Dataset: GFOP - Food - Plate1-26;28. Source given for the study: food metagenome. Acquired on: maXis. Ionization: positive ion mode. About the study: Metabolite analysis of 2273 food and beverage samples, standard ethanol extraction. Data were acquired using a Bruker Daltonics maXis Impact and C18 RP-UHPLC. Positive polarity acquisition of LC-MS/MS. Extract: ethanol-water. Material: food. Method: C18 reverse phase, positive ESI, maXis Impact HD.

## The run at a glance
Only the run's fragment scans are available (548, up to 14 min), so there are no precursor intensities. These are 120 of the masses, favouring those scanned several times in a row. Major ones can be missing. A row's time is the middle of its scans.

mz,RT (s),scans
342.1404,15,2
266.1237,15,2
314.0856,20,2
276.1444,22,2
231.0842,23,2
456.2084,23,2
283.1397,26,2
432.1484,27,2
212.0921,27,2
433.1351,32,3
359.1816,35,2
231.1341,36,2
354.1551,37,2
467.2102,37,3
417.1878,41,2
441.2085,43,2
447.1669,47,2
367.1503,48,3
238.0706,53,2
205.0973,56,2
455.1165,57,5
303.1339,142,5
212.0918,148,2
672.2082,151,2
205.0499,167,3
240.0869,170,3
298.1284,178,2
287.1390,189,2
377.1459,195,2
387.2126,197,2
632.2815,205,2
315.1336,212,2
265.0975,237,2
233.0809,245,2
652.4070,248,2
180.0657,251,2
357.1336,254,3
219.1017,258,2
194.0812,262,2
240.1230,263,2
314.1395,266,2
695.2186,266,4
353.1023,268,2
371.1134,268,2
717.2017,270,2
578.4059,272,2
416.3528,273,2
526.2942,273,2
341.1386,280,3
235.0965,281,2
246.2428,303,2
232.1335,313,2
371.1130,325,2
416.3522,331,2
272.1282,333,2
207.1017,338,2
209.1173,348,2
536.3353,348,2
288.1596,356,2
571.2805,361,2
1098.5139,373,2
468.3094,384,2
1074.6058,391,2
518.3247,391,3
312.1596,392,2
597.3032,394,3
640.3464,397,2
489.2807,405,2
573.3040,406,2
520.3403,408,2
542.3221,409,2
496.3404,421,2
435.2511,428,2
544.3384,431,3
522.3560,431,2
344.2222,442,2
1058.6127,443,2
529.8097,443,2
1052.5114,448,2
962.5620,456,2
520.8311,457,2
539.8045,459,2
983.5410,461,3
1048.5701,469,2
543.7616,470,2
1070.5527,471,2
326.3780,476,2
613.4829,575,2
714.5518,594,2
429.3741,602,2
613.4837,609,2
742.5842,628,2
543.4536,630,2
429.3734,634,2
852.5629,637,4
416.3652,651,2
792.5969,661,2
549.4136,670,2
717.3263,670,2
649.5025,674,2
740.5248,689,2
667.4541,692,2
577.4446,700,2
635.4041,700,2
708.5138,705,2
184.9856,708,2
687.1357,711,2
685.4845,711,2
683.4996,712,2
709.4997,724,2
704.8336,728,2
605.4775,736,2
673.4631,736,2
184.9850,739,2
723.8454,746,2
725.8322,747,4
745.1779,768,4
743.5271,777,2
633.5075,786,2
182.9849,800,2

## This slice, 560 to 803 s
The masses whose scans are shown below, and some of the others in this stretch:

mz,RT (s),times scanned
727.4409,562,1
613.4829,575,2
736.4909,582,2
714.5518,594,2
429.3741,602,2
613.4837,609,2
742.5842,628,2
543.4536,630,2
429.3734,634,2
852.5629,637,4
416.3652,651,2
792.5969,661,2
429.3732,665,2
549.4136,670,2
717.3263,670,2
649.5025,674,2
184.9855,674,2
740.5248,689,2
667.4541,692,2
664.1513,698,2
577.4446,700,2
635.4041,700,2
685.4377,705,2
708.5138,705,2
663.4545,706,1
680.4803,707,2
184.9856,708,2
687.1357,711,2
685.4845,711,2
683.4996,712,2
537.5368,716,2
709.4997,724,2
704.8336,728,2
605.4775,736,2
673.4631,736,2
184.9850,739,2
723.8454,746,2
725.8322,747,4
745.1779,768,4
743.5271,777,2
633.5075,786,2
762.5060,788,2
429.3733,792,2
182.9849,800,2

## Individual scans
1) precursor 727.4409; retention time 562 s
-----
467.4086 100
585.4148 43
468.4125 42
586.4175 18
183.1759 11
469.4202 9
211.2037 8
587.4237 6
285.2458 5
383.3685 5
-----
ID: Probably PI 26:0, C35H67O13P, as [M+H]+.
Assigned peaks: 585.4148: C29H62O9P+; 467.4086: C29H55O4+; 383.3685: C28H47+

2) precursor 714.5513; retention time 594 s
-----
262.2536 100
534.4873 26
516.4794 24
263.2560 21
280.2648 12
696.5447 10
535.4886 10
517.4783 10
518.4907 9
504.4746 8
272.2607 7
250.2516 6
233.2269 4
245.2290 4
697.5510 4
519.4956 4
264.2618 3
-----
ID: Tentatively the lipid HexCer 34:2;O3 (C40H75NO9, [M+H]+).
Assigned peaks: 534.4873: C34H64NO3+; 517.4783: C38H61+; 516.4794: C34H62NO2+; 262.2536: C18H32N+; 233.2269: C17H29+

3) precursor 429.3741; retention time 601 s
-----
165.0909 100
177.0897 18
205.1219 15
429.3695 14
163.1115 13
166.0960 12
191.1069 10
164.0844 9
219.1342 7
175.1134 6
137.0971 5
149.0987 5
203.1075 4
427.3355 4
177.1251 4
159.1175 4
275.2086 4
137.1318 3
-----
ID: The ion is C29H49O2+. This scan alone may not settle the call.
Assigned peaks: 429.3695: precursor; 205.1219: C13H17O2+; 203.1075: C13H15O2+; 191.1069: C12H15O2+; 165.0909: C10H13O2+; 163.1115: C11H15O+; 137.0971: C9H13O+

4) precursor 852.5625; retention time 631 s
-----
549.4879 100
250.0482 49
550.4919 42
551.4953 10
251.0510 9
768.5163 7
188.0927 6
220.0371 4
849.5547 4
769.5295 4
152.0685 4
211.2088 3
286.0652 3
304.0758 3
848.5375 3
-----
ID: Best ion formula, uncertain: C43H83NO13P+. Another ion of the same compound would help confirm this.
Assigned peaks: 768.5163: C42H75NO9P+; 549.4879: C35H65O4+; 250.0482: C8H13NO6P+; 220.0371: C7H11NO5P+; 188.0927: C8H14NO4+

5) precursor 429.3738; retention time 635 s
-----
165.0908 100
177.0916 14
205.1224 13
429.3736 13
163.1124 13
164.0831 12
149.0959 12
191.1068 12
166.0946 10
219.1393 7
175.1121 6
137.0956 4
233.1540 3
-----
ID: Ion C29H49O2+, likely [M+H]+ of C29H48O2; structure open. Likely class: Prenol lipids.
Assigned peaks: 429.3736: precursor; 205.1224: C13H17O2+; 191.1068: C12H15O2+; 177.0916: C11H13O2+; 175.1121: C12H15O+; 165.0908: C10H13O2+; 164.0831: C10H12O2+•; 163.1124: C11H15O+; 149.0959: C10H13O+

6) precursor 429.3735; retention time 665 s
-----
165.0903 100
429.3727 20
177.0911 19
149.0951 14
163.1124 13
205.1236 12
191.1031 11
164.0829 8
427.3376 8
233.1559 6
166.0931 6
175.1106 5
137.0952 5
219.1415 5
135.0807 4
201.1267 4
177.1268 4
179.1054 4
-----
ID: The ion is C29H49O2+. Likely class: Prenol lipids. This scan alone may not settle the call.
Assigned peaks: 429.3727: precursor; 201.1267: C14H17O+; 177.1268: C12H17O+; 177.0911: C11H13O2+; 165.0903: C10H13O2+; 163.1124: C11H15O+; 137.0952: C9H13O+; 135.0807: C9H11O+

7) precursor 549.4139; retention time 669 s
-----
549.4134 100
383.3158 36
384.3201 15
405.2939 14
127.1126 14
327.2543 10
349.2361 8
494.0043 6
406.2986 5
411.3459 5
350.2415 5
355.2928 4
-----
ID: Best ion formula, uncertain: C31H58NaO6+.
Assigned peaks: 549.4134: precursor; 383.3158: C23H43O4+; 349.2361: C19H34NaO4+; 127.1126: C8H15O+

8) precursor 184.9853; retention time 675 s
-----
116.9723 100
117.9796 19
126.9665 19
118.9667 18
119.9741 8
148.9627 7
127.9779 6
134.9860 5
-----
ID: Likely inorganic or metal-containing ion.

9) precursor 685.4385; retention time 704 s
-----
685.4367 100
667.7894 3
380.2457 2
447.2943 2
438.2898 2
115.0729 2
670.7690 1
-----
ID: Best ion formula, uncertain: C42H63NaO4P+. Another ion of the same compound would help confirm this.

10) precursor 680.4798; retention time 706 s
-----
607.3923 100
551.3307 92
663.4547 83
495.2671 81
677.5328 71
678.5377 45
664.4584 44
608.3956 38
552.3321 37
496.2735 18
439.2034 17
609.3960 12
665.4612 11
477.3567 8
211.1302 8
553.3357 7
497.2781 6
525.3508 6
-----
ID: Likely Tris(2,4-di-tert-butylphenyl)phosphate, CC(C)(C)c1ccc(OP(=O)(Oc2ccc(C(C)(C)C)cc2C(C)(C)C)Oc2ccc(C(C)(C)C)cc2C(C)(C)C)c(C(C)(C)C)c1 (C42H63O4P, [M+NH4]+).

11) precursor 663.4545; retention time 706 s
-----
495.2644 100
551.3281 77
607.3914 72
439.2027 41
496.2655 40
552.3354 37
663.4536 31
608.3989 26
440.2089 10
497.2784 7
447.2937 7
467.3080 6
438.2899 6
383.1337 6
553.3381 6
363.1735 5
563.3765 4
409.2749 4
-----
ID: Elutes with scan 10, and the two masses fit one molecule, C42H63O4P, as [M+NH4]+ there and [M+H]+ here. Neutral formula C42H63O4P ([M+H]+); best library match Tris(2,4-di-tert-butylphenyl)phosphate, SMILES CC(C)(C)c1ccc(OP(=O)(Oc2ccc(C(C)(C)C)cc2C(C)(C)C)Oc2ccc(C(C)(C)C)cc2C(C)(C)C)c(C(C)(C)C)c1. Stereochemistry is not determined. Belongs to Organic acids and derivatives / Organic phosphoric acids and derivatives.
Assigned peaks: 663.4536: precursor; 608.3989: C38H57O4P+•; 607.3914: C38H56O4P+ loss of C4H8; 552.3354: C34H49O4P+•; 551.3281: C34H48O4P+; 495.2644: C30H40O4P+; 439.2027: C26H32O4P+

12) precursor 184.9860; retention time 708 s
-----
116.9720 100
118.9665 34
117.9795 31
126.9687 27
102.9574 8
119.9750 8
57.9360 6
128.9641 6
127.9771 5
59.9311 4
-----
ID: Likely inorganic or metal-containing ion.

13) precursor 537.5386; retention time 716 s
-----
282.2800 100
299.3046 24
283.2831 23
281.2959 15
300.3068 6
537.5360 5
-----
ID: Tentatively N-[2-(hexadecanoylamino)ethyl]hexadecanamide, CCCCCCCCCCCCCCCC(=O)NCCNC(=O)CCCCCCCCCCCCCCC or a related isomer (C34H68N2O2, [M+H]+). Likely class: Fatty Acyls.
Assigned peaks: 537.5360: precursor; 282.2800: C18H36NO+; 281.2959: C18H37N2+

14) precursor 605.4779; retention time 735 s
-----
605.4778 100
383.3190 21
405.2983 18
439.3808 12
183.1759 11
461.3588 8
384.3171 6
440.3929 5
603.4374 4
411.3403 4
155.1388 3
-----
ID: Best ion formula, uncertain: C35H66NaO6+. This scan alone may not settle the call.

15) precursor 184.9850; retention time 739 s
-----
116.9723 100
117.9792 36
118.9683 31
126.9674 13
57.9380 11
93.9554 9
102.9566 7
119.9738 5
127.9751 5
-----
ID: Likely inorganic or metal-containing ion.

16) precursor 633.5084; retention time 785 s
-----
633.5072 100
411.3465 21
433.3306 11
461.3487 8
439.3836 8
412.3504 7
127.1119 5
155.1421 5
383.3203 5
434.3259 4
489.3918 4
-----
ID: Ion C37H70NaO6+, likely [M+Na]+ of C37H70O6; structure open.

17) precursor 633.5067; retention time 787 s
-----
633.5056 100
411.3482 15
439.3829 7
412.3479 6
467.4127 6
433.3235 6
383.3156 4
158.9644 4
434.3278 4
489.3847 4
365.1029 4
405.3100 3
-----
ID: The ion is C37H70NaO6+. This scan alone may not settle the call.

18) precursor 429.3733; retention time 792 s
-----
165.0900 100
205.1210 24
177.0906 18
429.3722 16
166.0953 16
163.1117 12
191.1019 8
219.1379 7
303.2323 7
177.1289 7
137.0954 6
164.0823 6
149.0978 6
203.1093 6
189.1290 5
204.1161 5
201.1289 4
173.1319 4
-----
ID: The ion is C29H49O2+. This scan alone may not settle the call.

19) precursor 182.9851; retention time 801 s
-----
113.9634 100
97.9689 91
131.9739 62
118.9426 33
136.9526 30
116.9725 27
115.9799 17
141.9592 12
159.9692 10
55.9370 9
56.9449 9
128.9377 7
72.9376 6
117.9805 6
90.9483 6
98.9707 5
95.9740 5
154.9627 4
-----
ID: Likely inorganic or metal-containing ion.

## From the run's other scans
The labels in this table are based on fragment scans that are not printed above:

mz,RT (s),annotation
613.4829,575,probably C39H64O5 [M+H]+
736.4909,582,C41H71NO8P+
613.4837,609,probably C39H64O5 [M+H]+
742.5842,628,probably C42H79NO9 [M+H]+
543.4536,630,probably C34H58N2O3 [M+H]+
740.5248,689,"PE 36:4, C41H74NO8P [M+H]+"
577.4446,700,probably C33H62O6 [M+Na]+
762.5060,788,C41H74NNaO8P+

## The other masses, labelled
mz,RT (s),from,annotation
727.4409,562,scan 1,"likely PI 26:0, C35H67O13P [M+H]+"
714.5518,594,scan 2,"tentatively HexCer 34:2;O3, C40H75NO9 [M+H]+"
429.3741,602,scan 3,probably C29H49O2+
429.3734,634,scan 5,probably C29H48O2 [M+H]+
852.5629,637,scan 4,tentatively C43H83NO13P+
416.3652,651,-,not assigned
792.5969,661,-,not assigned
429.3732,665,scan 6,probably C29H49O2+
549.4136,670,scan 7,tentatively C31H58NaO6+
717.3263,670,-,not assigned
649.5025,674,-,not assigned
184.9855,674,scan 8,probably an inorganic or metal-containing ion
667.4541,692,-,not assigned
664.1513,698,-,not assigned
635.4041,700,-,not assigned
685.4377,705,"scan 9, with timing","probably [M+Na]+ of the molecule that gives 663.4545 (putatively Tris(2,4-di-tert-butylphenyl)phosphate), usually a lab contaminant"
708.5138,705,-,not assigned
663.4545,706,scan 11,"putatively Tris(2,4-di-tert-butylphenyl)phosphate, C42H63O4P [M+H]+, usually a lab contaminant"
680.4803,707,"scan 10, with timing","probably [M+NH4]+ of the molecule that gives 663.4545 (putatively Tris(2,4-di-tert-butylphenyl)phosphate), usually a lab contaminant"
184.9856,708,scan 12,probably an inorganic or metal-containing ion
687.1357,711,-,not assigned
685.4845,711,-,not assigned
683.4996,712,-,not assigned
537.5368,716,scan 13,"tentatively N-[2-(hexadecanoylamino)ethyl]hexadecanamide or an isomer, C34H68N2O2 [M+H]+, usually a lab contaminant"
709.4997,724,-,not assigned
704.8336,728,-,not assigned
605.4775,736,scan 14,tentatively C35H66NaO6+
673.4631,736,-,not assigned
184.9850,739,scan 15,probably an inorganic or metal-containing ion
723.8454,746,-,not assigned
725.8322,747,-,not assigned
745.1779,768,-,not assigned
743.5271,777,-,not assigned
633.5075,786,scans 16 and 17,probably C37H70O6 [M+Na]+
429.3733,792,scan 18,probably C29H49O2+
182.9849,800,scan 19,probably an inorganic or metal-containing ion

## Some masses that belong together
- At 706 s, 3 masses probably come from one molecule, putatively Tris(2,4-di-tert-butylphenyl)phosphate (C42H63O4P), usually a lab contaminant: 663.4545 [M+H]+, 685.4377 [M+Na]+ and 680.4803 [M+NH4]+.